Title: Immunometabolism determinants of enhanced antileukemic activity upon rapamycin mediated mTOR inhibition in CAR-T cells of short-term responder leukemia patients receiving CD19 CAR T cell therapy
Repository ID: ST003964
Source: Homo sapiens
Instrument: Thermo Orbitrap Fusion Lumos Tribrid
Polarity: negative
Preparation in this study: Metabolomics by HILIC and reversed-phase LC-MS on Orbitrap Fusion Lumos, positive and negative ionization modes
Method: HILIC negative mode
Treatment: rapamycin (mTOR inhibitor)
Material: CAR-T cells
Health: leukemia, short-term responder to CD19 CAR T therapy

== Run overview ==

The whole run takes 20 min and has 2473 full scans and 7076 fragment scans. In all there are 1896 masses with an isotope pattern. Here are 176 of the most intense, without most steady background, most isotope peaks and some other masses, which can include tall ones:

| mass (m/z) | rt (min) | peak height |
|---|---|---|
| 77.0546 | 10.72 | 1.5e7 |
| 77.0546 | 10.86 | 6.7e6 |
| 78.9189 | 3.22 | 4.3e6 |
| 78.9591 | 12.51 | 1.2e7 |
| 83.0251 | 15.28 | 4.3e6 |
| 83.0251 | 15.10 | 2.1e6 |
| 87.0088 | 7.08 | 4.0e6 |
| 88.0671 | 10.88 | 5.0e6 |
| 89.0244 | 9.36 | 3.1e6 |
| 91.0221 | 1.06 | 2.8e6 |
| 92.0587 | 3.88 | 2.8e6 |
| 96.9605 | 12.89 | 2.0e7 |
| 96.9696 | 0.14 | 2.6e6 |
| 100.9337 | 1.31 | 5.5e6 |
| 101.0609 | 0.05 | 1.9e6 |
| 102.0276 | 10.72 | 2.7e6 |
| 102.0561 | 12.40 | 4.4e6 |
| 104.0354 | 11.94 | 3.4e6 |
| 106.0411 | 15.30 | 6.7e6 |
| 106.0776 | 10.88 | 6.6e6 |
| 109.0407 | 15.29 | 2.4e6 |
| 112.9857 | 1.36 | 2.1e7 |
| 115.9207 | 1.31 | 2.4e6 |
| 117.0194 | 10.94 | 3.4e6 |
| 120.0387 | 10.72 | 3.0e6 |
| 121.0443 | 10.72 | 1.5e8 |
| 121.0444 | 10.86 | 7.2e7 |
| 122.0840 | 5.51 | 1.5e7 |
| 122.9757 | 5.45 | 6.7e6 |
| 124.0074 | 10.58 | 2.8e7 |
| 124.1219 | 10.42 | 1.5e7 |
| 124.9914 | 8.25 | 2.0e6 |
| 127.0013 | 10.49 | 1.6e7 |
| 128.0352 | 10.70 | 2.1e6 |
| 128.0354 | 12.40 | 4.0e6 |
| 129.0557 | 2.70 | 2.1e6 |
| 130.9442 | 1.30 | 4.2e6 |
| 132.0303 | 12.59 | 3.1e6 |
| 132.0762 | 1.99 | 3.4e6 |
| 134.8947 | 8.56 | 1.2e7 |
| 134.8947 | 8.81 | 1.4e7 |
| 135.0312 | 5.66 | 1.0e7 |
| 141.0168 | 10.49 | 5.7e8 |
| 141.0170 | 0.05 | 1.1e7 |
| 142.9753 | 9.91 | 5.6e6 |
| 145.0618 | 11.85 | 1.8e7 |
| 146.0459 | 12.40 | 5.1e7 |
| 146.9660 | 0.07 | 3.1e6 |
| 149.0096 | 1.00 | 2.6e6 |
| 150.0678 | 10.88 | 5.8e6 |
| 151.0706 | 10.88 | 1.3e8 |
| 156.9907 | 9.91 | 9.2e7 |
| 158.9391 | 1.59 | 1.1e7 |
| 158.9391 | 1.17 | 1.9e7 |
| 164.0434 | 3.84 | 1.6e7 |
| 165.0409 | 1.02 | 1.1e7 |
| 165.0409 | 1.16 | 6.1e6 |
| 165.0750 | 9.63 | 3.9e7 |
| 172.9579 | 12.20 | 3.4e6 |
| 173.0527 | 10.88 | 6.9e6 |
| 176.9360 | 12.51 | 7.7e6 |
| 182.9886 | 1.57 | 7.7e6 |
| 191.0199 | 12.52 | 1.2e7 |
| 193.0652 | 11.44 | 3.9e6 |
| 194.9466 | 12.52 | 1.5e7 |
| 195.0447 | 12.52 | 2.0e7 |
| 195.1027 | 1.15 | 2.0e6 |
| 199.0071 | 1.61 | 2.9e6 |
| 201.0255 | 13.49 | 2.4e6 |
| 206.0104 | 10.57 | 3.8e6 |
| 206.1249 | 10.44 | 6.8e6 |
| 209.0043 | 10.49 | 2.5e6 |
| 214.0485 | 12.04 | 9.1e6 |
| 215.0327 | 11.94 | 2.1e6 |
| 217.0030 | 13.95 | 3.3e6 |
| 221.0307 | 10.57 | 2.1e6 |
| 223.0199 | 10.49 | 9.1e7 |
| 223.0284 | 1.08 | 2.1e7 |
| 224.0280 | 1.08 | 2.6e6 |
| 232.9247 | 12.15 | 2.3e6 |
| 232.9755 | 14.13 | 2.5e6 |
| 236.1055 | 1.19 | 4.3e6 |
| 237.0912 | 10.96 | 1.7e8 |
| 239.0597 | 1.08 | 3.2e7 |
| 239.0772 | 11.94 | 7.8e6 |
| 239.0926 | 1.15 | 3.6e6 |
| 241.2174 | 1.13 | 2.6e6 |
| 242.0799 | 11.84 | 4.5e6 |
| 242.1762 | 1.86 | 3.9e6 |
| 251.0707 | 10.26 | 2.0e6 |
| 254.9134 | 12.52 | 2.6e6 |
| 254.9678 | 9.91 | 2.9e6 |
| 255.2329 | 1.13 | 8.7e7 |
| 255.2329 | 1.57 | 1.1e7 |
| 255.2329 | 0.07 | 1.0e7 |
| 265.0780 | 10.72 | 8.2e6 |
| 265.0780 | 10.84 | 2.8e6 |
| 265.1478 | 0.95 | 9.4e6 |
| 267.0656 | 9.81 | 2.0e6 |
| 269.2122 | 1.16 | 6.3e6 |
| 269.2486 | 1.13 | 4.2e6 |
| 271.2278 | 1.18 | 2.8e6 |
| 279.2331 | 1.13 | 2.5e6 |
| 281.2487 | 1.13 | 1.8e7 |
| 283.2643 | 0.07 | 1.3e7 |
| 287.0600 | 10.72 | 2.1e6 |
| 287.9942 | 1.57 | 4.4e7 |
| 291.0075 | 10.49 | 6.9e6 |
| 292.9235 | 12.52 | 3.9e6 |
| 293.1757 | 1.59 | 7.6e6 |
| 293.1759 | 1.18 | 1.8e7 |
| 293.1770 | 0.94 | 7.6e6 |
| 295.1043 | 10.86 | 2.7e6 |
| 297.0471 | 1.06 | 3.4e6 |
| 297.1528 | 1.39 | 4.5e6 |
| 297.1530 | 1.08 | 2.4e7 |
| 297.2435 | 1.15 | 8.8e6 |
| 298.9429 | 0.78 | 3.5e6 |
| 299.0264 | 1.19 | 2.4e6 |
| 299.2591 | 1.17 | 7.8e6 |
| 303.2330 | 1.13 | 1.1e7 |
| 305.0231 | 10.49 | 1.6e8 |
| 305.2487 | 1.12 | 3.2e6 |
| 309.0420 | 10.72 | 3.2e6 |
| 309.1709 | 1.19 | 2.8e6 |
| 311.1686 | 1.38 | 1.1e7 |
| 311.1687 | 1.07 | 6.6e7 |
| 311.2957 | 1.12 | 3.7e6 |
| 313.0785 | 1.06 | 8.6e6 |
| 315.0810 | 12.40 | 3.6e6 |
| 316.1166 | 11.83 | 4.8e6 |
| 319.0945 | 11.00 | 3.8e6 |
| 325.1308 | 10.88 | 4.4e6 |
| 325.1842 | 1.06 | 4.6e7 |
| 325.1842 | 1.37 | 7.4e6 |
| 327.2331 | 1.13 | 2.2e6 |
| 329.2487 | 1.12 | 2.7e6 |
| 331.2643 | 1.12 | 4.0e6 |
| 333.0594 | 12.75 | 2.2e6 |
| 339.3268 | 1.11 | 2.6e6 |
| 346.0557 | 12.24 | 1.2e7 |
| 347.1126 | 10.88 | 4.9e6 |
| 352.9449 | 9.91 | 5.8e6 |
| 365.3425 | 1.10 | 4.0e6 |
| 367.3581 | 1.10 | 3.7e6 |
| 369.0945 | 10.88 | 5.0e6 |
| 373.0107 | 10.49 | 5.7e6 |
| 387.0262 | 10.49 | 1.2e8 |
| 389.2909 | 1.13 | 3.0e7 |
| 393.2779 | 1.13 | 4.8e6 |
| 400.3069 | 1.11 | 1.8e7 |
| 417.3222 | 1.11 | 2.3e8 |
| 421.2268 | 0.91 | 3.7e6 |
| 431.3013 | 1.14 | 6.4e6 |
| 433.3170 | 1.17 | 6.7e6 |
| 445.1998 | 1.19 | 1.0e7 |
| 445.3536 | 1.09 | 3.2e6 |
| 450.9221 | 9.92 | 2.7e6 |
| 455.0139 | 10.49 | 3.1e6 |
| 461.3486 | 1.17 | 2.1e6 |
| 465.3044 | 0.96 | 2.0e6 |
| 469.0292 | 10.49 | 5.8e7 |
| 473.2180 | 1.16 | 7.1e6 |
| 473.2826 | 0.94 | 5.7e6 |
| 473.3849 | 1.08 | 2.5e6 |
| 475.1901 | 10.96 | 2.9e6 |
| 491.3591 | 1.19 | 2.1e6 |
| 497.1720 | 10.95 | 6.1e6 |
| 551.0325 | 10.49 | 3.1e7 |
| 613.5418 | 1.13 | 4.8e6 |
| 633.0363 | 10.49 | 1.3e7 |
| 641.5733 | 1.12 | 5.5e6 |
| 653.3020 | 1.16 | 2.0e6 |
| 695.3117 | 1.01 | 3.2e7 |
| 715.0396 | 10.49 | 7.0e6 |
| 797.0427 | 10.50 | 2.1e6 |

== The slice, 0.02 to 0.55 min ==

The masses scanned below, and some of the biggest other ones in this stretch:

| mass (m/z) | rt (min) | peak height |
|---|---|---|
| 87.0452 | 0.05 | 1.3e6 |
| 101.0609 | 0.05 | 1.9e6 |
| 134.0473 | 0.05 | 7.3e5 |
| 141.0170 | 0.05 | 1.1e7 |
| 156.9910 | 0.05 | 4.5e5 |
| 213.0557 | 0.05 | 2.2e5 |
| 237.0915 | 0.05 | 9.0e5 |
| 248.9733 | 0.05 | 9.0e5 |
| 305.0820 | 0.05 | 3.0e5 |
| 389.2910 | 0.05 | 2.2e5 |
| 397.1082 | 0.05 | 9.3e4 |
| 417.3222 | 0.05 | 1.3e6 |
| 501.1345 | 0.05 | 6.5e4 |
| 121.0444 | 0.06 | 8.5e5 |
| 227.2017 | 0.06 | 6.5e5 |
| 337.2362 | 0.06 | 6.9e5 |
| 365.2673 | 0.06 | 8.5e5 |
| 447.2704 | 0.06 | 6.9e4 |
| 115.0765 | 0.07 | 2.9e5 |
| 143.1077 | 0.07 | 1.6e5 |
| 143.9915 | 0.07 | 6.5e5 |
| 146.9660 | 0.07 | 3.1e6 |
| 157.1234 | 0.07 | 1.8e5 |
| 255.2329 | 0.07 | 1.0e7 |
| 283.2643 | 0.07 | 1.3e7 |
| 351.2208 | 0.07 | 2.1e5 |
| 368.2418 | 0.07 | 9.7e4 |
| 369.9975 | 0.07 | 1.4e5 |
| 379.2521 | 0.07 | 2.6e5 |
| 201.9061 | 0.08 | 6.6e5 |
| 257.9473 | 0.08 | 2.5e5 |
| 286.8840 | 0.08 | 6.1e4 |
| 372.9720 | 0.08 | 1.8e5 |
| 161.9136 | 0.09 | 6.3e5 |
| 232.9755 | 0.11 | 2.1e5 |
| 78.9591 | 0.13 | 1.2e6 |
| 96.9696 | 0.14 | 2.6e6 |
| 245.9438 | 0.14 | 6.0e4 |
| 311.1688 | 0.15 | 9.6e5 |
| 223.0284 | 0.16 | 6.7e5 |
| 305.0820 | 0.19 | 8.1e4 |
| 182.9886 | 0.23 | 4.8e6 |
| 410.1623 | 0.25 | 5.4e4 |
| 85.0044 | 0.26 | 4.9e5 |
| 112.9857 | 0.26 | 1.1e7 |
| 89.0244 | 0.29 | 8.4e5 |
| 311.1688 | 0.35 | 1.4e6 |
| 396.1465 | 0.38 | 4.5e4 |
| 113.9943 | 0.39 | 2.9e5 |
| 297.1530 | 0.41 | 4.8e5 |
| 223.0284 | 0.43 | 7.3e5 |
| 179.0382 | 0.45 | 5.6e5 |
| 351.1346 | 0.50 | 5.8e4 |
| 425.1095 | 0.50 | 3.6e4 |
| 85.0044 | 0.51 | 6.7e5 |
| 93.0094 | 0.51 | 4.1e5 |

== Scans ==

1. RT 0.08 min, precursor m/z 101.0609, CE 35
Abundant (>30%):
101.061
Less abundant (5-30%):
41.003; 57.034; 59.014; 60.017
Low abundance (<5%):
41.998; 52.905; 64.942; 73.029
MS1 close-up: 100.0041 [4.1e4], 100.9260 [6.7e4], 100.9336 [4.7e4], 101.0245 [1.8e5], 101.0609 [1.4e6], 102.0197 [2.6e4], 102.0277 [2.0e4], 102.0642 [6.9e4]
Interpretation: Likely formula C5H10O2 ([M-H]-, ion C5H9O2-). Estimated probability 1.00.
Peak formulas, by exact mass: 101.061 C5H9O2- precursor | 73.029 C3H5O2- (loss of C2H4) | 59.014 C2H3O2- (loss of C3H6) | 57.034 C3H5O- (loss of C2H4O) | 41.003 C2HO- (loss of C3H8O)
Ranked candidates for C5H10O2 [M-H]-: Pivalic acid, CC(C)(C)C(=O)O 25% | 2-methylbutanoate, CCC(C)C(=O)O 9% | isovalerate, CC(C)CC(=O)O 6% | Propyl acetate, CCCOC(C)=O 4% | something else 56%

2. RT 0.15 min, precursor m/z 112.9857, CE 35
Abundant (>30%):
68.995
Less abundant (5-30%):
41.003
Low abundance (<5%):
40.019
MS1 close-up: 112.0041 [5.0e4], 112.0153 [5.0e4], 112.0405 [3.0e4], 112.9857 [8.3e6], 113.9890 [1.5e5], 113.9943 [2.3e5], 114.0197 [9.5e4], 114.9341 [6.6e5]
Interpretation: Composition C2F3O2-; not identified further. Estimated probability 1.00. Class: Carboxylic acids and derivatives. May be an in-source fragment.
Peak formulas, by exact mass: 68.995 CF3- (loss of CO2)

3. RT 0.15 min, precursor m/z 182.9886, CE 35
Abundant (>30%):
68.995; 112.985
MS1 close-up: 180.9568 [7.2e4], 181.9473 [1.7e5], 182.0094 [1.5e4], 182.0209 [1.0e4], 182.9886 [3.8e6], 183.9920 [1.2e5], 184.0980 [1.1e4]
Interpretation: Composition C3HF6O2-; not identified further. Estimated probability 0.99. Class: Organooxygen compounds.
Peak formulas, by exact mass: 112.985 C2F3O2- (loss of CHF3) | 68.995 CF3-

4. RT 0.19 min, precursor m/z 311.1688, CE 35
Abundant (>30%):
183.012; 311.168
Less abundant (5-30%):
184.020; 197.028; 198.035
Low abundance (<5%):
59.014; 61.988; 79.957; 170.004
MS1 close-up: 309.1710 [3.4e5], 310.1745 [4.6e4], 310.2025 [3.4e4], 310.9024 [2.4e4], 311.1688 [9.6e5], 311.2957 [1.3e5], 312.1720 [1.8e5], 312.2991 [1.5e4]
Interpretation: Likely formula C17H28O3S ([M-H]-, ion C17H27O3S-). Estimated probability 0.99.
Peak formulas, by exact mass: 311.168 C17H27O3S- precursor | 197.028 C9H9O3S- | 184.020 C8H8O3S-• | 183.012 C8H7O3S-
Ranked candidates for C17H28O3S [M-H]-: 4-undecan-3-ylbenzenesulfonic acid, CCCCCCCCC(CC)c1ccc(S(=O)(=O)O)cc1 13% | 4-undecan-6-ylbenzenesulfonic acid, CCCCCC(CCCCC)c1ccc(S(=O)(=O)O)cc1 11% | C11-LAS, CCCCCCC(CCCC)c1ccc(S(=O)(=O)O)cc1 7% | 4-undecan-2-ylbenzenesulfonic acid, CCCCCCCCCC(C)c1ccc(S(=O)(=O)O)cc1 7% | something else 62%

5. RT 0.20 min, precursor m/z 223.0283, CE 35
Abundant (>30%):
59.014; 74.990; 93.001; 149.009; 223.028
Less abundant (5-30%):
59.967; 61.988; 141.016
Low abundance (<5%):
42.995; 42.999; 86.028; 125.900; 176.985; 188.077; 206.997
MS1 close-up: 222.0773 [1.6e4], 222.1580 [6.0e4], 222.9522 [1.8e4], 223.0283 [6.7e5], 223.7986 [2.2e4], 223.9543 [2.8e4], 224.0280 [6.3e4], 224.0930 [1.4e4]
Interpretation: Precursor ion composition C7H11O6S-; no structure assigned.
Peak formulas, by exact mass: 223.028 C7H11O6S- precursor | 149.009 C4H5O6- (loss of C3H6S) | 93.001 C2H5O2S- | 74.990 C2H3OS- | 59.014 C2H3O2-

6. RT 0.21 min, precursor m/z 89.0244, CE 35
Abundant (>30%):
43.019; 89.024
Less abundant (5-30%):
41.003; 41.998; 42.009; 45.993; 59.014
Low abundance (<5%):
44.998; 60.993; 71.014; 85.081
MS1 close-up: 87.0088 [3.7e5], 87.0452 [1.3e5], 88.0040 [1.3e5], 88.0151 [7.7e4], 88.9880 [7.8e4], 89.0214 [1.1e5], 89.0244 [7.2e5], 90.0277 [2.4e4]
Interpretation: Composition C3H5O3-; not identified further. Estimated probability 1.00.
Peak formulas, by exact mass: 89.024 C3H5O3- precursor | 59.014 C2H3O2- (loss of CH2O) | 43.019 C2H3O- (loss of CH2O2) | 41.003 C2HO- (loss of CH4O2)

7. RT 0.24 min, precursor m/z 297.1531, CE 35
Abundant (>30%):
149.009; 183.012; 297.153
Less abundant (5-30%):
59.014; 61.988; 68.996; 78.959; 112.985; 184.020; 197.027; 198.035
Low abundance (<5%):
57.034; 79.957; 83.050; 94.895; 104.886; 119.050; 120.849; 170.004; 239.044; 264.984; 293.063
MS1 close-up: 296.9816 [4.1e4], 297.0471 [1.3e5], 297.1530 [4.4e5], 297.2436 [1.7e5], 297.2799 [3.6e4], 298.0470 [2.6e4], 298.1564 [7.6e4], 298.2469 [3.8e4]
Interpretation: Likely formula C16H26O3S ([M-H]-, ion C16H25O3S-). Estimated probability 0.99. Class: Benzene and substituted derivatives.
Peak formulas, by exact mass: 297.153 C16H25O3S- precursor | 197.027 C9H9O3S- | 184.020 C8H8O3S-• | 183.012 C8H7O3S- | 119.050 C8H7O- | 59.014 C2H3O2-

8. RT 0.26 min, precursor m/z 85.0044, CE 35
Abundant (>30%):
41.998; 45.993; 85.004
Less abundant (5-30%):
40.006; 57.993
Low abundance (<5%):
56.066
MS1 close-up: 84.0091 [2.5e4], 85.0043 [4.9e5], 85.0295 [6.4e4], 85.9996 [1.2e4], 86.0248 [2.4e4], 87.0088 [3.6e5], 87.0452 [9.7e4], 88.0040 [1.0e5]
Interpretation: Composition C2HN2O2-; not identified further. Estimated probability 0.92.
Peak formulas, by exact mass: 85.004 C2HN2O2- precursor | 57.993 CNO2- (loss of HCN) | 41.998 CNO- (loss of HNCO)

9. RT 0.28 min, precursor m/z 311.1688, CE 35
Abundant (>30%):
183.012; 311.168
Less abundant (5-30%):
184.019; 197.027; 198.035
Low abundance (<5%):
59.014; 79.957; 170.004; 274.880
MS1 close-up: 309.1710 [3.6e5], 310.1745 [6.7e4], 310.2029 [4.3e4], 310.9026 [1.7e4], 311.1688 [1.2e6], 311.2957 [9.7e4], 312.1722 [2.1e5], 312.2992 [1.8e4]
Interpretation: Likely formula C17H28O3S ([M-H]-, ion C17H27O3S-). Estimated probability 0.99. Class: Benzene and substituted derivatives.
Peak formulas, by exact mass: 311.168 C17H27O3S- precursor | 197.027 C9H9O3S- | 184.019 C8H8O3S-• | 183.012 C8H7O3S-
Ranked candidates for C17H28O3S [M-H]-: 4-undecan-3-ylbenzenesulfonic acid, CCCCCCCCC(CC)c1ccc(S(=O)(=O)O)cc1 13% | 4-undecan-6-ylbenzenesulfonic acid, CCCCCC(CCCCC)c1ccc(S(=O)(=O)O)cc1 11% | C11-LAS, CCCCCCC(CCCC)c1ccc(S(=O)(=O)O)cc1 7% | 4-undecan-2-ylbenzenesulfonic acid, CCCCCCCCCC(C)c1ccc(S(=O)(=O)O)cc1 7% | something else 62%

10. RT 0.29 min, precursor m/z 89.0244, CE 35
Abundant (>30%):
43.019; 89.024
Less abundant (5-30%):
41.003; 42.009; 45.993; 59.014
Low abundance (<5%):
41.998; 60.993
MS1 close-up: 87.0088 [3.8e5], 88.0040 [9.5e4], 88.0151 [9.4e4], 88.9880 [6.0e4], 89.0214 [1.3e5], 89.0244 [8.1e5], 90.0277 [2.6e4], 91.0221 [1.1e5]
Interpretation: Composition C3H5O3-; not identified further. Estimated probability 1.00.
Peak formulas, by exact mass: 89.024 C3H5O3- precursor | 60.993 CHO3- (loss of C2H4) | 59.014 C2H3O2- (loss of CH2O) | 43.019 C2H3O- (loss of CH2O2) | 41.003 C2HO- (loss of CH4O2)

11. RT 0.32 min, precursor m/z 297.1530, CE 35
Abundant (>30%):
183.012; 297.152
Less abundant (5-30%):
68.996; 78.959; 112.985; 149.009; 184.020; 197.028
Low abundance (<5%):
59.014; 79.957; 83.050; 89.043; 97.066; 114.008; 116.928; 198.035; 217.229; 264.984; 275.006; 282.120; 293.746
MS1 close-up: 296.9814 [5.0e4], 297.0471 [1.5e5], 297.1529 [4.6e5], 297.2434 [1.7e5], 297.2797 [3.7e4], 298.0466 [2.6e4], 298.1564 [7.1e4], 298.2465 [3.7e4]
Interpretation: Likely formula C16H26O3S ([M-H]-, ion C16H25O3S-). Estimated probability 0.99. Class: Benzene and substituted derivatives.
Peak formulas, by exact mass: 297.152 C16H25O3S- precursor | 197.028 C9H9O3S- | 184.020 C8H8O3S-• | 183.012 C8H7O3S- | 59.014 C2H3O2-

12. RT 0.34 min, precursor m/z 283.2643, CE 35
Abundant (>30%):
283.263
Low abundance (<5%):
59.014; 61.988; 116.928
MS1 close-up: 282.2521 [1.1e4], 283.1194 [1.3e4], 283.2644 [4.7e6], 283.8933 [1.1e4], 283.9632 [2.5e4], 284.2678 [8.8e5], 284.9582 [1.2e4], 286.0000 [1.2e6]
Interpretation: Composition C18H35O2-; not identified further. Estimated probability 1.00.
Peak formulas, by exact mass: 283.263 C18H35O2- precursor | 59.014 C2H3O2-

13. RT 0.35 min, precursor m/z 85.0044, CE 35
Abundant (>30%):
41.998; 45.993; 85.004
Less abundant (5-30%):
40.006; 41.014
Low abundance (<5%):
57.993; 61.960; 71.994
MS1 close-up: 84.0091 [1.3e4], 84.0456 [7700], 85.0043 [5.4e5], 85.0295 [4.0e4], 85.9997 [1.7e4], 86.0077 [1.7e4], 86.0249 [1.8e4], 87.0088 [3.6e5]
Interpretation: Composition C2HN2O2-; not identified further. Estimated probability 0.92.
Peak formulas, by exact mass: 85.004 C2HN2O2- precursor | 41.998 CNO- (loss of HNCO)

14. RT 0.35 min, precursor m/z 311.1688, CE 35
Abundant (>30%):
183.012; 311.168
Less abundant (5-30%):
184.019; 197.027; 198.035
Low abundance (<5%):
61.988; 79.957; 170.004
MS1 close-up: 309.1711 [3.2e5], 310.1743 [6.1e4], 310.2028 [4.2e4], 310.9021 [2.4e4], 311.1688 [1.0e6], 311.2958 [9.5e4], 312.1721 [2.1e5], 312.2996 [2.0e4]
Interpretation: Likely formula C17H28O3S ([M-H]-, ion C17H27O3S-). Estimated probability 0.99.
Peak formulas, by exact mass: 311.168 C17H27O3S- precursor | 197.027 C9H9O3S- | 184.019 C8H8O3S-• | 183.012 C8H7O3S-
Ranked candidates for C17H28O3S [M-H]-: 4-undecan-3-ylbenzenesulfonic acid, CCCCCCCCC(CC)c1ccc(S(=O)(=O)O)cc1 13% | 4-undecan-6-ylbenzenesulfonic acid, CCCCCC(CCCCC)c1ccc(S(=O)(=O)O)cc1 11% | C11-LAS, CCCCCCC(CCCC)c1ccc(S(=O)(=O)O)cc1 7% | 4-undecan-2-ylbenzenesulfonic acid, CCCCCCCCCC(C)c1ccc(S(=O)(=O)O)cc1 7% | something else 62%

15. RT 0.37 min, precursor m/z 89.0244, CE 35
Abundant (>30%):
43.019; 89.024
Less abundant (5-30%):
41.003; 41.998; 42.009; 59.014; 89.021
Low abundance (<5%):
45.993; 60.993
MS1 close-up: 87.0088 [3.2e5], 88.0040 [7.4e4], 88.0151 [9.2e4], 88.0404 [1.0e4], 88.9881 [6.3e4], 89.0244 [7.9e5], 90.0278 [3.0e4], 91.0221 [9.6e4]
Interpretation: Composition C3H5O3-; not identified further. Estimated probability 1.00.
Peak formulas, by exact mass: 89.024 C3H5O3- precursor | 60.993 CHO3- (loss of C2H4) | 59.014 C2H3O2- (loss of CH2O) | 43.019 C2H3O- (loss of CH2O2) | 41.003 C2HO- (loss of CH4O2)

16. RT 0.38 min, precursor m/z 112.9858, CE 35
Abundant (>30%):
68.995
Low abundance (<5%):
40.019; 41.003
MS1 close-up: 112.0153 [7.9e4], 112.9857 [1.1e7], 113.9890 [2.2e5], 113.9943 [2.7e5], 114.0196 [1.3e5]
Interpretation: Composition C2F3O2-; not identified further. May be an in-source fragment. Estimated probability 1.00.
Peak formulas, by exact mass: 68.995 CF3- (loss of CO2)

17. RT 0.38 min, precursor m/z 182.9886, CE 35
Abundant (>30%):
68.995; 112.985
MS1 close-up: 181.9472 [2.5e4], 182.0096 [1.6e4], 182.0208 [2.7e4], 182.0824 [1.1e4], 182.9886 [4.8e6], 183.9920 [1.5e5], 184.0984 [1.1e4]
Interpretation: Composition C3HF6O2-; not identified further. Estimated probability 0.96.
Peak formulas, by exact mass: 112.985 C2F3O2- (loss of CHF3) | 68.995 CF3-

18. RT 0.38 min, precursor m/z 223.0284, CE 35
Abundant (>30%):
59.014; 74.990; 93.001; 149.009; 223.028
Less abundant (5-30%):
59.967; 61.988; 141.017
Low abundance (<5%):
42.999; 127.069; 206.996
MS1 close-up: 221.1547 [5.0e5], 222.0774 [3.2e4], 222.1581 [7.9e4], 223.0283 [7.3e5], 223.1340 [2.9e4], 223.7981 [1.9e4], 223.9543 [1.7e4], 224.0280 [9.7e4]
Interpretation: Precursor ion composition C7H11O6S-; no structure assigned.
Peak formulas, by exact mass: 223.028 C7H11O6S- precursor | 206.996 C6H7O6S- (loss of CH4) | 149.009 C4H5O6- (loss of C3H6S) | 93.001 C2H5O2S- | 74.990 C2H3OS- | 59.014 C2H3O2-

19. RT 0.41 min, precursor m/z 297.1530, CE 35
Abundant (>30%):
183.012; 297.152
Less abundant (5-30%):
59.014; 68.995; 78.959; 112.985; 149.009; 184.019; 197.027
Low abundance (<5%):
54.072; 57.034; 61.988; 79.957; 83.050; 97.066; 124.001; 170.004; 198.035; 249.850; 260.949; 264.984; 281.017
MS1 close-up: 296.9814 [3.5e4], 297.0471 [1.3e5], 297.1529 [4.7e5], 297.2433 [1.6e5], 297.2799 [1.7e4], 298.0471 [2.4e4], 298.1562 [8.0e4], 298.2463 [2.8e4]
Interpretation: Likely formula C16H26O3S ([M-H]-, ion C16H25O3S-). Estimated probability 0.99. Class: Benzene and substituted derivatives.
Peak formulas, by exact mass: 297.152 C16H25O3S- precursor | 197.027 C9H9O3S- | 184.019 C8H8O3S-• | 183.012 C8H7O3S- | 59.014 C2H3O2-

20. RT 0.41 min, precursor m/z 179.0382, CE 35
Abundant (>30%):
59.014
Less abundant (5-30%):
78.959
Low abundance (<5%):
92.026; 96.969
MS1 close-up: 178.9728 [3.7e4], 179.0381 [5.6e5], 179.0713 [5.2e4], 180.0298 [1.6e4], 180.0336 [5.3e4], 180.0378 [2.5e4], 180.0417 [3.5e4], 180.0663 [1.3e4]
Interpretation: Best formula C6H12O4S as [M-H]-; not identified further.
Peak formulas, by exact mass: 59.014 C2H3O2-

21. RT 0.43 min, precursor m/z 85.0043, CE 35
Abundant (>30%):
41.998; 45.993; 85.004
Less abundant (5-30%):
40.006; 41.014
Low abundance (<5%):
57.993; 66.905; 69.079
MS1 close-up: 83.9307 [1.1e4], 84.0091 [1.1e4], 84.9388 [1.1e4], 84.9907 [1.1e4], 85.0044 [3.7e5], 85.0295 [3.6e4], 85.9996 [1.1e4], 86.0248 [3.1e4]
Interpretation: Composition C2HN2O2-; not identified further. Estimated probability 0.92.
Peak formulas, by exact mass: 85.004 C2HN2O2- precursor | 57.993 CNO2- (loss of HCN) | 41.998 CNO- (loss of HNCO)

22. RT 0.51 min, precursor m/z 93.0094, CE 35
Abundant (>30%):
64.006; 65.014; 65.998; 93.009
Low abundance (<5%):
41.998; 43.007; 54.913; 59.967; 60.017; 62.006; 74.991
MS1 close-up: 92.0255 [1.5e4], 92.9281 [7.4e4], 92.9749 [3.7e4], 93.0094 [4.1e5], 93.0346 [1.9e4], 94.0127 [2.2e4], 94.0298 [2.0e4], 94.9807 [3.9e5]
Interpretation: Likely formula C4H2N2O ([M-H]-, ion C4HN2O-). Estimated probability 0.99.
Peak formulas, by exact mass: 93.009 C4HN2O- precursor | 65.998 C3NO- (loss of HCN) | 65.014 C3HN2- (loss of CO) | 64.006 C3N2-•
Ranked candidates for C4H2N2O [M-H]-: 2-(hydroxymethylidene)propanedinitrile, N#CC(C#N)=CO 44% | something else 56%

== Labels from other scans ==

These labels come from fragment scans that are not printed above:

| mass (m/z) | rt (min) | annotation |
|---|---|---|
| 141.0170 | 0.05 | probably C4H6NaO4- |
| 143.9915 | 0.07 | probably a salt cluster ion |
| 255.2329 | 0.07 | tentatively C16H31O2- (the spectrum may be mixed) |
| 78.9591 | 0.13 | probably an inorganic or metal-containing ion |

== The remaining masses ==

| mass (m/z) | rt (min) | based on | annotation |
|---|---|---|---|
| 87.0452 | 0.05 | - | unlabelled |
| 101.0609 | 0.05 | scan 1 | probably C5H10O2 [M-H]- |
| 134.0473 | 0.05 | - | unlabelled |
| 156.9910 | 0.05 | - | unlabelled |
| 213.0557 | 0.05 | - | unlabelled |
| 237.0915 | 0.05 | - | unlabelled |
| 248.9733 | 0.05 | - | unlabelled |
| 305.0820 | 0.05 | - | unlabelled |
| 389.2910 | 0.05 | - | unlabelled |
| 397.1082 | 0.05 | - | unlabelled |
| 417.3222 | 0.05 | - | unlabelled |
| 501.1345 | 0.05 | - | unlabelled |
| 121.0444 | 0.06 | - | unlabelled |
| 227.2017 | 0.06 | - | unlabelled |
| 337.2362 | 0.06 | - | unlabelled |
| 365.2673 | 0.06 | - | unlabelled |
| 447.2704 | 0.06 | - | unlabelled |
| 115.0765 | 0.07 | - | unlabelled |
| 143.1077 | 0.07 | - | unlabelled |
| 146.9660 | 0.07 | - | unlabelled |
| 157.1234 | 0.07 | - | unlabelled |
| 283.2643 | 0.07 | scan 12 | C18H35O2- |
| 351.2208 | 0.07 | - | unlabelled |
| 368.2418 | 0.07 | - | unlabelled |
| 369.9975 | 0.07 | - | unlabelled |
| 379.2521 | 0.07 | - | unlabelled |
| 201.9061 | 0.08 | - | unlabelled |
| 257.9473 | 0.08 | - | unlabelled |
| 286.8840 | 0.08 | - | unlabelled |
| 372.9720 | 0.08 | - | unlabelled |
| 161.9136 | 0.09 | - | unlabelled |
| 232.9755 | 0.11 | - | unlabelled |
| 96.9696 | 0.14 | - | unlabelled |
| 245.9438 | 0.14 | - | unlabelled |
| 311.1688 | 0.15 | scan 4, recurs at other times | probably C17H28O3S [M-H]- (perhaps background, or a peak's tail) |
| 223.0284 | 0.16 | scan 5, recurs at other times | C7H11O6S- (perhaps background, or a peak's tail) |
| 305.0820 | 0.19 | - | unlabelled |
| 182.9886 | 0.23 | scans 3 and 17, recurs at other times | C3HF6O2- (perhaps background, or a peak's tail) |
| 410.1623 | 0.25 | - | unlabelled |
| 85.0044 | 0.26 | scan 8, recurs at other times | C2HN2O2- (perhaps background, or a peak's tail) |
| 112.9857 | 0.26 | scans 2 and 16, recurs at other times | C2F3O2- (perhaps background, or a peak's tail) |
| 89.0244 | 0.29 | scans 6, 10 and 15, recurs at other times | C3H5O3- (perhaps background, or a peak's tail) |
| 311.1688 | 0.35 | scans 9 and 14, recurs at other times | probably C17H28O3S [M-H]- (perhaps background, or a peak's tail) |
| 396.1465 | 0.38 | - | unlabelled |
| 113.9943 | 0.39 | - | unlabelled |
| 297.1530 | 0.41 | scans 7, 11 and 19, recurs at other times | probably C16H26O3S [M-H]- (perhaps background, or a peak's tail) |
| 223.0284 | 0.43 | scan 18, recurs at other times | C7H11O6S- (perhaps background, or a peak's tail) |
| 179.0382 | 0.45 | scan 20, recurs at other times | probably C6H12O4S [M-H]- (perhaps background, or a peak's tail) |
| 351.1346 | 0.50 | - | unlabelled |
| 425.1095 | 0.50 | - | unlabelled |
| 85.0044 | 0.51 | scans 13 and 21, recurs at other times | C2HN2O2- (perhaps background, or a peak's tail) |
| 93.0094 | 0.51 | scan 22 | probably C4H2N2O [M-H]- |